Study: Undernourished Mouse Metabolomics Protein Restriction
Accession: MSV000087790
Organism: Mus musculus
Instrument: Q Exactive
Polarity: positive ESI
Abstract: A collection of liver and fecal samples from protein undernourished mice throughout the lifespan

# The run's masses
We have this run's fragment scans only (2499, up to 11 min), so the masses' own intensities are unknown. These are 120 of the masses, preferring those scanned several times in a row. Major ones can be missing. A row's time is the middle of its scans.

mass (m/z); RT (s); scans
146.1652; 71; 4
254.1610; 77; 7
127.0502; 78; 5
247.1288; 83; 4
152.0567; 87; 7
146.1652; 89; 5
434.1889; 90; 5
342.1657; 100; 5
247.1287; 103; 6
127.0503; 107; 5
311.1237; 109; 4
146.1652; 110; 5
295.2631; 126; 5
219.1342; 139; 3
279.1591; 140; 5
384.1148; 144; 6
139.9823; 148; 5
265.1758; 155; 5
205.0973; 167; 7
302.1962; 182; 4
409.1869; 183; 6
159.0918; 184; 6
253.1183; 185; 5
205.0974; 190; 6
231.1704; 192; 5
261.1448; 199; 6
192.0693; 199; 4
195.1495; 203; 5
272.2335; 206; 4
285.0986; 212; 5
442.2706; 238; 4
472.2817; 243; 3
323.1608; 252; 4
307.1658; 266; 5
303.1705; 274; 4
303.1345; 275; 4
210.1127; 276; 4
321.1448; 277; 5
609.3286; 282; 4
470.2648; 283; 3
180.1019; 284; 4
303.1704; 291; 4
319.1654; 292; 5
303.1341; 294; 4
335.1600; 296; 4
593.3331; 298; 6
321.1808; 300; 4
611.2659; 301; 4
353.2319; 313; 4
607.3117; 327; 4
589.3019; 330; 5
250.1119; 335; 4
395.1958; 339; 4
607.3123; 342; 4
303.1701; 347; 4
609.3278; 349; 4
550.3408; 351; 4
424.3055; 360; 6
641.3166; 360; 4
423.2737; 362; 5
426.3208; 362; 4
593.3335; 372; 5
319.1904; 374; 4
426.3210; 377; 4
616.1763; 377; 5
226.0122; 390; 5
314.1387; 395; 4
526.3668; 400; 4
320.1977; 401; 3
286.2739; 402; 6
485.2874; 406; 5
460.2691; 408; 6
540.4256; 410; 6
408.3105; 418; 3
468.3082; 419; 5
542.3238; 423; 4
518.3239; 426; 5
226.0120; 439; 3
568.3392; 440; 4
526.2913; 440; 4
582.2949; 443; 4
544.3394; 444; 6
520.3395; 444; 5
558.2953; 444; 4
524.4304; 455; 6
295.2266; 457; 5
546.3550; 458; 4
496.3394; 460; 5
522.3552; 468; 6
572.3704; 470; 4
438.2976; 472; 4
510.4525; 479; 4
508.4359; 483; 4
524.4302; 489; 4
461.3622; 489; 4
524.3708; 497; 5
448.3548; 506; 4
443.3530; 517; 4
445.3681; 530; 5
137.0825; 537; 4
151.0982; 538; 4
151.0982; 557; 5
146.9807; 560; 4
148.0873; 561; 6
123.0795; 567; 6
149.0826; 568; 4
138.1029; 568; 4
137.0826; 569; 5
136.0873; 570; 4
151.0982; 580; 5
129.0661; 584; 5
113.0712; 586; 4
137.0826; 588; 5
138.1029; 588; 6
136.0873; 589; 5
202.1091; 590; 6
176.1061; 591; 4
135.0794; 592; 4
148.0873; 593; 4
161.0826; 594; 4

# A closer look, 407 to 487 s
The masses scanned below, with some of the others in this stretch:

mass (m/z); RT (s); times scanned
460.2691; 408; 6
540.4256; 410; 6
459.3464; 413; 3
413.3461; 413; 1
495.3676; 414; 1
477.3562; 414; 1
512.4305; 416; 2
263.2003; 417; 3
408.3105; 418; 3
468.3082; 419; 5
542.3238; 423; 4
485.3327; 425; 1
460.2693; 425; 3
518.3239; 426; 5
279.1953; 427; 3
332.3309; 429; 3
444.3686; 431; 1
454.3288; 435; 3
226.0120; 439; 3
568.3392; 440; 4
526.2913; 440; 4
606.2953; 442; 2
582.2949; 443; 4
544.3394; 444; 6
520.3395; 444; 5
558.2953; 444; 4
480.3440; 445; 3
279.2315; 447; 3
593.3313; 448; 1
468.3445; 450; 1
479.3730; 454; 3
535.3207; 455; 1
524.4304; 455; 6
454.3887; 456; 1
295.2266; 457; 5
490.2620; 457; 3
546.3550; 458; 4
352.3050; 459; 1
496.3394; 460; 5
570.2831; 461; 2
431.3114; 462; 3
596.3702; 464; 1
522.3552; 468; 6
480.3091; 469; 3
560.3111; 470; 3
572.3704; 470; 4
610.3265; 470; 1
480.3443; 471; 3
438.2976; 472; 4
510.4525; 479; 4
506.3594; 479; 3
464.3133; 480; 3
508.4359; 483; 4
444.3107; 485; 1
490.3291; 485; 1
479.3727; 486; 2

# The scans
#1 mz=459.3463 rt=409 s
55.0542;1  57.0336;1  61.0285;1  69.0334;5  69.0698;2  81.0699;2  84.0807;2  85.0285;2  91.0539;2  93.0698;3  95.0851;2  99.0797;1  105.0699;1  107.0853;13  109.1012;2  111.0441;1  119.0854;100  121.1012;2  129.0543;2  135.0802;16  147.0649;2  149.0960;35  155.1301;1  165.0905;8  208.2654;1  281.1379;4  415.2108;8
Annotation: Ion formula probably C29H47O4+.
Peak assignments: 165.0905: C10H13O2+; 149.0960: C10H13O+; 135.0802: C9H11O+; 119.0854: C9H11+; 107.0853: C8H11+; 69.0334: C4H5O+

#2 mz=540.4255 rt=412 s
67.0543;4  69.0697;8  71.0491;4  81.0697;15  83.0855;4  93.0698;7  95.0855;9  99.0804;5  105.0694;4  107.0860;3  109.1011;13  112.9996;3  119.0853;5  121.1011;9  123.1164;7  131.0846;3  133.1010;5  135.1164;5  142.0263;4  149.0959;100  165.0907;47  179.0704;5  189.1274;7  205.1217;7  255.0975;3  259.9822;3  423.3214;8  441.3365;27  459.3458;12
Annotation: Composition C31H58NO6+; not identified further.
Peak assignments: 459.3458: C29H47O4+; 441.3365: C29H45O3+; 205.1217: C13H17O2+; 189.1274: C13H17O+; 179.0704: C10H11O3+; 165.0907: C10H13O2+; 149.0959: C10H13O+; 135.1164: C10H15+; 133.1010: C10H13+; 123.1164: C9H15+; 121.1011: C9H13+; 119.0853: C9H11+; 109.1011: C8H13+; 105.0694: C8H9+; 99.0804: C6H11O+; 95.0855: C7H11+; 93.0698: C7H9+; 83.0855: C6H11+; 81.0697: C6H9+; 69.0697: C5H9+; 67.0543: C5H7+

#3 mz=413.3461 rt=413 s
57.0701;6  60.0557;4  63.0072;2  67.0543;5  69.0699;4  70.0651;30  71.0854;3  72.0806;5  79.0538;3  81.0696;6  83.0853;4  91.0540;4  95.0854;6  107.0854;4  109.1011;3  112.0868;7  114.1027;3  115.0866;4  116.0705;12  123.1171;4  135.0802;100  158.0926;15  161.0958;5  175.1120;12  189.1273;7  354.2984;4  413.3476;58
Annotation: [M+H]+ of C22H44N4O3; a weak lead is C16:0 N-Acyl Arginine, CCCCCCCCCCCCCCCC(=O)NC(CCCN=C(N)N)C(=O)O or something close to it.
Chance of each structure for C22H44N4O3 [M+H]+: C16:0 N-Acyl Arginine, CCCCCCCCCCCCCCCC(=O)NC(CCCN=C(N)N)C(=O)O, p=0.22; not listed, p=0.78
Peak assignments: 413.3476: C22H45N4O3+ precursor; 189.1273: C13H17O+; 175.1120: C12H15O+; 161.0958: C11H13O+; 158.0926: C6H12N3O2+; 135.0802: C9H11O+; 116.0705: C5H10NO2+; 112.0868: C5H10N3+; 107.0854: C8H11+; 95.0854: C7H11+; 81.0696: C6H9+; 72.0806: C4H10N+; 70.0651: C4H8N+; 67.0543: C5H7+; 57.0701: C4H9+

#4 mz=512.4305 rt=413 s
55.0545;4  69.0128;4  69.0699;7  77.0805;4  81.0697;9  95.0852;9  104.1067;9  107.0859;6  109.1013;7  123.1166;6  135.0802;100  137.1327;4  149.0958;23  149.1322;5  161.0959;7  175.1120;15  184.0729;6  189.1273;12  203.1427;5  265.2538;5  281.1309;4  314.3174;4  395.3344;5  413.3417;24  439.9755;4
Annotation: Formula candidates: C30H58NO5+, score 0.86. If C30H58NO5+: fragment formulas: 413.3417 C28H45O2+, 265.2538 C18H33O+, 203.1427 C14H19O+, 189.1273 C13H17O+, 175.1120 C12H15O+, 161.0959 C11H13O+, 149.1322 C11H17+, 149.0958 C10H13O+, 137.1327 C10H17+, 135.0802 C9H11O+, 123.1166 C9H15+, 109.1013 C8H13+, 107.0859 C8H11+, 95.0852 C7H11+, 81.0697 C6H9+, 69.0699 C5H9+.

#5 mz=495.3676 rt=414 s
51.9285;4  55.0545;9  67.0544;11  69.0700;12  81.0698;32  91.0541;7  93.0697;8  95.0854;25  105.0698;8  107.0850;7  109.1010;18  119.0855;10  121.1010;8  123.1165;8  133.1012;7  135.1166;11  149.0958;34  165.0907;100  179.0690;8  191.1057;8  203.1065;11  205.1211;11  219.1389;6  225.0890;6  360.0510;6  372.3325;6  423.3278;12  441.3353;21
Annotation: Likely formula C29H50O6 ([M+H]+, ion C29H51O6+). Class: Prenol lipids.
Peak assignments: 441.3353: C29H45O3+ loss of 3 H2O; 423.3278: C29H43O2+; 219.1389: C14H19O2+; 205.1211: C13H17O2+; 203.1065: C13H15O2+; 191.1057: C12H15O2+; 165.0907: C10H13O2+; 149.0958: C10H13O+; 135.1166: C10H15+; 133.1012: C10H13+; 123.1165: C9H15+; 121.1010: C9H13+; 119.0855: C9H11+; 109.1010: C8H13+; 107.0850: C8H11+; 105.0698: C8H9+; 95.0854: C7H11+; 93.0697: C7H9+; 91.0541: C7H7+; 81.0698: C6H9+; 69.0700: C5H9+; 67.0544: C5H7+; 55.0545: C4H7+

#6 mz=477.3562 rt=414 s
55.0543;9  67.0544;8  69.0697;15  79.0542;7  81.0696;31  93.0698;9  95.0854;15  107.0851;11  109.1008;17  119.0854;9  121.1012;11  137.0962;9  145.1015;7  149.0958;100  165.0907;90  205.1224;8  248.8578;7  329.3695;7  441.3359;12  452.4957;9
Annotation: Comes out with scan 5, and together they fit one molecule, C29H50O6, as [M+H]+ there and [M+H-H2O]+ here. That would make the ion C29H49O5+.
Peak assignments: 441.3359: C29H45O3+ loss of 2 H2O; 205.1224: C13H17O2+; 165.0907: C10H13O2+; 149.0958: C10H13O+; 145.1015: C11H13+; 137.0962: C9H13O+; 121.1012: C9H13+; 119.0854: C9H11+; 109.1008: C8H13+; 107.0851: C8H11+; 95.0854: C7H11+; 93.0698: C7H9+; 81.0696: C6H9+; 79.0542: C6H7+; 69.0697: C5H9+; 67.0544: C5H7+; 55.0543: C4H7+

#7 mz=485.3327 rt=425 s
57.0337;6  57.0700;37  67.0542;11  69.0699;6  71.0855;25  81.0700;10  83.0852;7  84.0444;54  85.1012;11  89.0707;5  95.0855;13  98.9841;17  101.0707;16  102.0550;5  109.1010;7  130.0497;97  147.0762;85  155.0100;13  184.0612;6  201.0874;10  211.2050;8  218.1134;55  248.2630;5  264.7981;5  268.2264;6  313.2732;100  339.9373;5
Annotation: Likely formula C24H44N4O6 ([M+H]+, ion C24H45N4O6+). Class: Carboxylic acids and derivatives.
Chance of each structure for C24H44N4O6 [M+H]+: CCCCCCCCCCCCCC(=O)NCC(=O)NC(C)C(=O)NC(CCC(N)=O)C(=O)O, p=0.46; not listed, p=0.54
Peak assignments: 313.2732: C19H37O3+; 268.2264: C16H30NO2+; 218.1134: C8H16N3O4+; 211.2050: C14H27O+; 201.0874: C8H13N2O4+; 184.0612: C8H10NO4+; 147.0762: C5H11N2O3+; 130.0497: C5H8NO3+; 109.1010: C8H13+; 102.0550: C4H8NO2+; 101.0707: C4H9N2O+; 95.0855: C7H11+; 89.0707: C3H9N2O+; 85.1012: C6H13+; 84.0444: C4H6NO+; 83.0852: C6H11+; 81.0700: C6H9+; 71.0855: C5H11+; 69.0699: C5H9+; 67.0542: C5H7+; 57.0700: C4H9+; 57.0337: C3H5O+

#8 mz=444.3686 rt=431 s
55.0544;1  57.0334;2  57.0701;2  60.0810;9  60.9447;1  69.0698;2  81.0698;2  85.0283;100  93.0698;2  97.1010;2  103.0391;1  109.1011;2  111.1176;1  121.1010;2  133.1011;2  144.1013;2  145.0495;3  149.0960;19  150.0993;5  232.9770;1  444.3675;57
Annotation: CAR 18:0;O, C25H49NO5, [M+H]+; acylcarnitine by its class-specific fragments. Only the carbons, unsaturation and extra oxygens of the chain are known.
Peak assignments: 444.3675: C25H50NO5+ precursor; 149.0960: C10H13O+; 85.0283: C4H5O2+; 60.0810: C3H10N+

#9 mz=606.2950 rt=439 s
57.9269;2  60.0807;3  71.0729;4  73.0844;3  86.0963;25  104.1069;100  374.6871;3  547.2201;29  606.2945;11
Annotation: Likely the lipid LPC 22:6 (C30H50NO7P, [M+K]+). This ion alone may not settle the call.
Peak assignments: 606.2945: C30H50KNO7P+ precursor; 547.2201: C27H41KO7P+ loss of C3H9N; 104.1069: C5H14NO+; 86.0963: C5H12N+

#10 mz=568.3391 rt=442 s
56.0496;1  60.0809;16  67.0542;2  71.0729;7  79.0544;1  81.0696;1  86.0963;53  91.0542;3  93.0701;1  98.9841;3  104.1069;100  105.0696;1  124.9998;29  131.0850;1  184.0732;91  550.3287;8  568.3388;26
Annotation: Appears at about the same time as scan 9, and the two masses fit one molecule, C30H50NO7P, as [M+K]+ there and [M+H]+ here. Lipid: LPC 22:6 (C30H50NO7P, [M+H]+). Double-bond position and branching are not determined.
Peak assignments: 568.3388: C30H51NO7P+ precursor; 550.3287: C30H49NO6P+ loss of H2O; 184.0732: C5H15NO4P+; 124.9998: C2H6O4P+; 104.1069: C5H14NO+; 86.0963: C5H12N+; 60.0809: C3H10N+

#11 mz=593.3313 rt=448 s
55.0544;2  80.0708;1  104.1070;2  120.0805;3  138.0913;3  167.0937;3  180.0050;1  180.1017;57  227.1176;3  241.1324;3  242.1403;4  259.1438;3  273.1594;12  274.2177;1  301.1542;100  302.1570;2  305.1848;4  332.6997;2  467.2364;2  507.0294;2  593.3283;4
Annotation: Composition C33H45N4O6+; not identified further. Class: Tetrapyrroles and derivatives.
Peak assignments: 593.3283: C33H45N4O6+ precursor; 305.1848: C17H25N2O3+; 301.1542: C17H21N2O3+; 273.1594: C16H21N2O2+; 180.1017: C10H14NO2+

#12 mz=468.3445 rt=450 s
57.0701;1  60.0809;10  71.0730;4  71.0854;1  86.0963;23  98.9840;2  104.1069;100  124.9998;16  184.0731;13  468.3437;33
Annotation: Composition C23H51NO6P+; not identified further. Class: Glycerophospholipids. Possibly formed in the source.
Peak assignments: 468.3437: C23H51NO6P+ precursor; 184.0731: C5H15NO4P+; 124.9998: C2H6O4P+; 104.1069: C5H14NO+; 86.0963: C5H12N+; 60.0809: C3H10N+

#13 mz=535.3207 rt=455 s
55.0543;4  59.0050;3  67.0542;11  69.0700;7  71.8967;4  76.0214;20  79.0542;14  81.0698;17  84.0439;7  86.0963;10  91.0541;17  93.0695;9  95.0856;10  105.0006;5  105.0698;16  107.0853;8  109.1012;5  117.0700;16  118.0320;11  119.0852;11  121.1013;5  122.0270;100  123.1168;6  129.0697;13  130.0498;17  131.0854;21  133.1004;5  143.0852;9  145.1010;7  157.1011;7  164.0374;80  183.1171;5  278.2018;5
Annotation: Formula candidates: C29H47N2O5S+, score 0.21. Fragments with one fitting formula: 157.1011 C12H13+, 145.1010 C11H13+, 143.0852 C11H11+, 133.1004 C10H13+, 131.0854 C10H11+, 130.0498 C5H8NO3+, 129.0697 C10H9+, 123.1168 C9H15+, 121.1013 C9H13+, 119.0852 C9H11+, 117.0700 C9H9+, 109.1012 C8H13+, 107.0853 C8H11+, 105.0698 C8H9+, 95.0856 C7H11+, 93.0695 C7H9+, 91.0541 C7H7+, 86.0963 C5H12N+, 84.0439 C4H6NO+, 81.0698 C6H9+, 79.0542 C6H7+, 69.0700 C5H9+, 67.0542 C5H7+.

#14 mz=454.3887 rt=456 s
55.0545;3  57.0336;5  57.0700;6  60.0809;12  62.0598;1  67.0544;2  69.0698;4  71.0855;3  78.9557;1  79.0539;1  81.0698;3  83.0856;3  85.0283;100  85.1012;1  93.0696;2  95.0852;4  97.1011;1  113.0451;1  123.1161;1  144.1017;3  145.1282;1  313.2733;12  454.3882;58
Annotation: Composition C27H52NO4+; not identified further.
Peak assignments: 454.3882: C27H52NO4+ precursor; 313.2733: C19H37O3+; 95.0852: C7H11+; 85.0283: C4H5O2+; 60.0809: C3H10N+; 57.0700: C4H9+; 57.0336: C3H5O+

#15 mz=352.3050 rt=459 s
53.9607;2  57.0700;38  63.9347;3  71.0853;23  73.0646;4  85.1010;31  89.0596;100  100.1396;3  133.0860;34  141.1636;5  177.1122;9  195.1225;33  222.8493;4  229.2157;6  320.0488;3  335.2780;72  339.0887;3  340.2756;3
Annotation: Likely formula C18H38O5 ([M+NH4]+, ion C18H42NO5+). Class: Organooxygen compounds.
Chance of each structure for C18H38O5 [M+NH4]+: 2-[2-[2-(2-decoxyethoxy)ethoxy]ethoxy]ethanol, CCCCCCCCCCOCCOCCOCCOCCO, p=0.37; 2-[2-[2-[2-(8-methylnonoxy)ethoxy]ethoxy]ethoxy]ethanol, CC(C)CCCCCCCOCCOCCOCCOCCO, p=0.05; not listed, p=0.58
Peak assignments: 335.2780: C18H39O5+ loss of NH3; 195.1225: C8H19O5+; 141.1636: C10H21+; 85.1010: C6H13+; 71.0853: C5H11+; 57.0700: C4H9+

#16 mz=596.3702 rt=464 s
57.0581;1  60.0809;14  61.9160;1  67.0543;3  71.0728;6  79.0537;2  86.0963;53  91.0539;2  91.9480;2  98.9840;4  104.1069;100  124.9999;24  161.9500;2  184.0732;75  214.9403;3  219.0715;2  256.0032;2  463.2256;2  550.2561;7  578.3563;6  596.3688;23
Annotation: [M+H]+ of LPC 24:6, C32H54NO7P (rule-based lipid annotation). Double-bond position and branching are not determined.
Peak assignments: 596.3688: C32H55NO7P+ precursor; 184.0732: C5H15NO4P+; 124.9999: C2H6O4P+; 104.1069: C5H14NO+; 98.9840: H4O4P+; 86.0963: C5H12N+; 60.0809: C3H10N+

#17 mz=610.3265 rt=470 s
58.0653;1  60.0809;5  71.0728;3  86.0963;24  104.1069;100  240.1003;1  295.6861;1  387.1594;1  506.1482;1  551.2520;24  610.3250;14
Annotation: Likely the lipid LPC 22:4 (C30H54NO7P, [M+K]+).
Peak assignments: 610.3250: C30H54KNO7P+ precursor; 551.2520: C27H45KO7P+ loss of C3H9N; 104.1069: C5H14NO+; 86.0963: C5H12N+; 60.0809: C3H10N+

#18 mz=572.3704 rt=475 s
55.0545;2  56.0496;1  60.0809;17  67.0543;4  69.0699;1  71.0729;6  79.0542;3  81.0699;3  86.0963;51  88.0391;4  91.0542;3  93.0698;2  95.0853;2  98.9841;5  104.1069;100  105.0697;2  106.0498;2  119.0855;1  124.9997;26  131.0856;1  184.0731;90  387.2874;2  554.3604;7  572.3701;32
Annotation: Appears at about the same time as scan 17, and together they fit one molecule, C30H54NO7P, as [M+K]+ there and [M+H]+ here. Level 3: LPC 22:4 | C30H54NO7P | [M+H]+. Double-bond position and branching are not determined.
Peak assignments: 572.3701: C30H55NO7P+ precursor; 554.3604: C30H53NO6P+ loss of H2O; 184.0731: C5H15NO4P+; 124.9997: C2H6O4P+; 104.1069: C5H14NO+; 98.9841: H4O4P+; 86.0963: C5H12N+; 60.0809: C3H10N+

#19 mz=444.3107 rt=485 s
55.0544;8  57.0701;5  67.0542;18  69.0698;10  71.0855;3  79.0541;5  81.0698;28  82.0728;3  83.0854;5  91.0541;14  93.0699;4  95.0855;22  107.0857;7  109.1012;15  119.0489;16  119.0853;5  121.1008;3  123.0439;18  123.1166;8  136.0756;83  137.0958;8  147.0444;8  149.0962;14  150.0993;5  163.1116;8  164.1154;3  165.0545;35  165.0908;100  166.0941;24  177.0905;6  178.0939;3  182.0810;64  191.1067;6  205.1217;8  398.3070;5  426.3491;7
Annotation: Lipid FA 18:2 amide of tyrosine (C27H41NO4, [M+H]+), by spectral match. The chain is known only by its carbons and double bonds.
Peak assignments: 398.3070: C26H40NO2+ loss of CH2O2; 205.1217: C13H17O2+; 191.1067: C12H15O2+; 182.0810: C9H12NO3+; 177.0905: C11H13O2+; 165.0908: C10H13O2+; 165.0545: C9H9O3+; 163.1116: C11H15O+; 149.0962: C10H13O+; 147.0444: C9H7O2+; 136.0756: C8H10NO+; 123.1166: C9H15+; 123.0439: C7H7O2+; 121.1008: C9H13+; 119.0853: C9H11+; 119.0489: C8H7O+; 109.1012: C8H13+; 95.0855: C7H11+; 93.0699: C7H9+; 91.0541: C7H7+; 83.0854: C6H11+; 81.0698: C6H9+; 79.0541: C6H7+; 69.0698: C5H9+; 67.0542: C5H7+; 57.0701: C4H9+; 55.0544: C4H7+

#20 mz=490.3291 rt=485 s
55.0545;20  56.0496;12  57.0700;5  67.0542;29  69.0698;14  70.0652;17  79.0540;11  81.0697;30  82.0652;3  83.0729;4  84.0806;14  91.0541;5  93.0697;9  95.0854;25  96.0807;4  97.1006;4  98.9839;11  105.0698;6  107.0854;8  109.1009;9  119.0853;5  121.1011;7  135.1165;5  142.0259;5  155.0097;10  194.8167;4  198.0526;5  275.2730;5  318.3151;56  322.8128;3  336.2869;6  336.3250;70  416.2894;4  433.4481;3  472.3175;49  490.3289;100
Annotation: Likely formula C25H48NO6P ([M+H]+, ion C25H49NO6P+). Class: Glycerophospholipids.
Chance of each structure for C25H48NO6P [M+H]+: CCCCCC=CCC=CCC=CCCCCCCCNCCOP(=O)(O)OCC(O)CO (in silico), p=0.06; not listed, p=0.94
Peak assignments: 490.3289: C25H49NO6P+ precursor; 472.3175: C25H47NO5P+ loss of H2O; 336.3250: C22H42NO+; 318.3151: C22H40N+; 275.2730: C20H35+; 198.0526: C5H13NO5P+; 155.0097: C3H8O5P+; 142.0259: C2H9NO4P+; 135.1165: C10H15+; 121.1011: C9H13+; 119.0853: C9H11+; 109.1009: C8H13+; 107.0854: C8H11+; 105.0698: C8H9+; 98.9839: H4O4P+; 97.1006: C7H13+; 96.0807: C6H10N+; 95.0854: C7H11+; 93.0697: C7H9+; 91.0541: C7H7+; 84.0806: C5H10N+; 82.0652: C5H8N+; 81.0697: C6H9+; 79.0540: C6H7+; 70.0652: C4H8N+; 69.0698: C5H9+; 67.0542: C5H7+; 57.0700: C4H9+; 56.0496: C3H6N+; 55.0545: C4H7+

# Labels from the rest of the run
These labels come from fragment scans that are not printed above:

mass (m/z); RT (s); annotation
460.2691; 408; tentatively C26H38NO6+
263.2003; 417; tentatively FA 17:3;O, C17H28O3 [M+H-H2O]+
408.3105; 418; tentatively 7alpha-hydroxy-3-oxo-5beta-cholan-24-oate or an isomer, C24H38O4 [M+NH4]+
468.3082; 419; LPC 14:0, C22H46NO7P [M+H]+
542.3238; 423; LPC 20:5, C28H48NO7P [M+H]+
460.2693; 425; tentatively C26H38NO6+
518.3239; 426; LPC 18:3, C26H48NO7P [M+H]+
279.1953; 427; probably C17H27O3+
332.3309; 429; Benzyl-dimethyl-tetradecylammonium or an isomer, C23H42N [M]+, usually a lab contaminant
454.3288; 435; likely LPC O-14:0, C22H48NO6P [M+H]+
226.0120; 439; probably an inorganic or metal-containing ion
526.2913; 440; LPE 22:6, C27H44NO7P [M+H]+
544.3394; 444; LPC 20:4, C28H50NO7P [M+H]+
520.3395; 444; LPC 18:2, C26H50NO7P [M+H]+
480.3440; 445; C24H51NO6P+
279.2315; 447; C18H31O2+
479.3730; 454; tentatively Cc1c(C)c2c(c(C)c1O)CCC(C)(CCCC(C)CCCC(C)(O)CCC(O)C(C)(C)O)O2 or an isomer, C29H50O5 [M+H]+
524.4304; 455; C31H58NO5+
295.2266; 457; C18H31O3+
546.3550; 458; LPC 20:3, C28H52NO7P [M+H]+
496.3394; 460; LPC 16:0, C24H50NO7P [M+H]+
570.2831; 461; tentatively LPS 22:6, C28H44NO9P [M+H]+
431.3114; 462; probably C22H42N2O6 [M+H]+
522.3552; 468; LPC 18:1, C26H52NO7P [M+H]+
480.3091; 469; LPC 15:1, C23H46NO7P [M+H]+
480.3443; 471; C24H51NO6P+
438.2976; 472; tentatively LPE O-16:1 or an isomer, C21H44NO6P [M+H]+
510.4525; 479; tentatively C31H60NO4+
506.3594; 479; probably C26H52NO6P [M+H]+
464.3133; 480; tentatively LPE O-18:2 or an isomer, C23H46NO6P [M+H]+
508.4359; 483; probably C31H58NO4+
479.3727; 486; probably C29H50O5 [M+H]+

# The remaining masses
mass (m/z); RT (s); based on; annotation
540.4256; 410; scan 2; C31H58NO6+
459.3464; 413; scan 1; tentatively C29H47O4+
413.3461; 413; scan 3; tentatively C16:0 N-Acyl Arginine or an isomer, C22H44N4O3 [M+H]+
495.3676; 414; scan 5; probably C29H50O6 [M+H]+
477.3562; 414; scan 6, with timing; probably [M+H-H2O]+ of the molecule that gives 495.3676 (C29H50O6)
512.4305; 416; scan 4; unassigned
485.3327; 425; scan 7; probably C24H44N4O6 [M+H]+
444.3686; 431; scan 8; CAR 18:0;O, C25H49NO5 [M+H]+
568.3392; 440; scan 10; LPC 22:6, C30H50NO7P [M+H]+
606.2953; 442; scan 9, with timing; probably [M+K]+ of the molecule that gives 568.3392 (LPC 22:6)
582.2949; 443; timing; probably [M+K]+ of the molecule that gives 544.3394 (LPC 20:4)
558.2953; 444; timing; probably [M+K]+ of the molecule that gives 520.3395 (LPC 18:2)
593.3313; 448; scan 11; C33H45N4O6+
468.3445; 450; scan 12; C23H51NO6P+
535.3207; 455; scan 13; unassigned
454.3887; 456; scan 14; C27H52NO4+
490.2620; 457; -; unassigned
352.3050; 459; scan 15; probably C18H38O5 [M+NH4]+, in a PEG-type series, so probably a contaminant
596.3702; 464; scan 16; LPC 24:6, C32H54NO7P [M+H]+
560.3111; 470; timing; probably [M+K]+ of the molecule that gives 522.3552 (LPC 18:1)
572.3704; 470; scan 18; LPC 22:4, C30H54NO7P [M+H]+
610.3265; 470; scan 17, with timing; probably [M+K]+ of the molecule that gives 572.3704 (LPC 22:4)
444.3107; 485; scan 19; putatively FA 18:2 amide of tyrosine, C27H41NO4 [M+H]+
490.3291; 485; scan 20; probably C25H48NO6P [M+H]+

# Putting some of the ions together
- At 414 s, 2 masses probably come from one molecule, C29H50O6: 495.3676 [M+H]+ and 477.3562 [M+H-H2O]+.
- At 440 s, 2 masses probably come from one molecule, LPC 22:6 (C30H50NO7P): 568.3392 [M+H]+ and 606.2953 [M+K]+.
- At 444 s, 2 masses probably come from one molecule, LPC 20:4 (C28H50NO7P): 544.3394 [M+H]+ and 582.2949 [M+K]+.
- At 444 s, 2 masses probably come from one molecule, LPC 18:2 (C26H50NO7P): 520.3395 [M+H]+ and 558.2953 [M+K]+.
- At 468 s, 2 masses probably come from one molecule, LPC 18:1 (C26H52NO7P): 522.3552 [M+H]+ and 560.3111 [M+K]+.
- At 470 s, 2 masses probably come from one molecule, LPC 22:4 (C30H54NO7P): 572.3704 [M+H]+ and 610.3265 [M+K]+.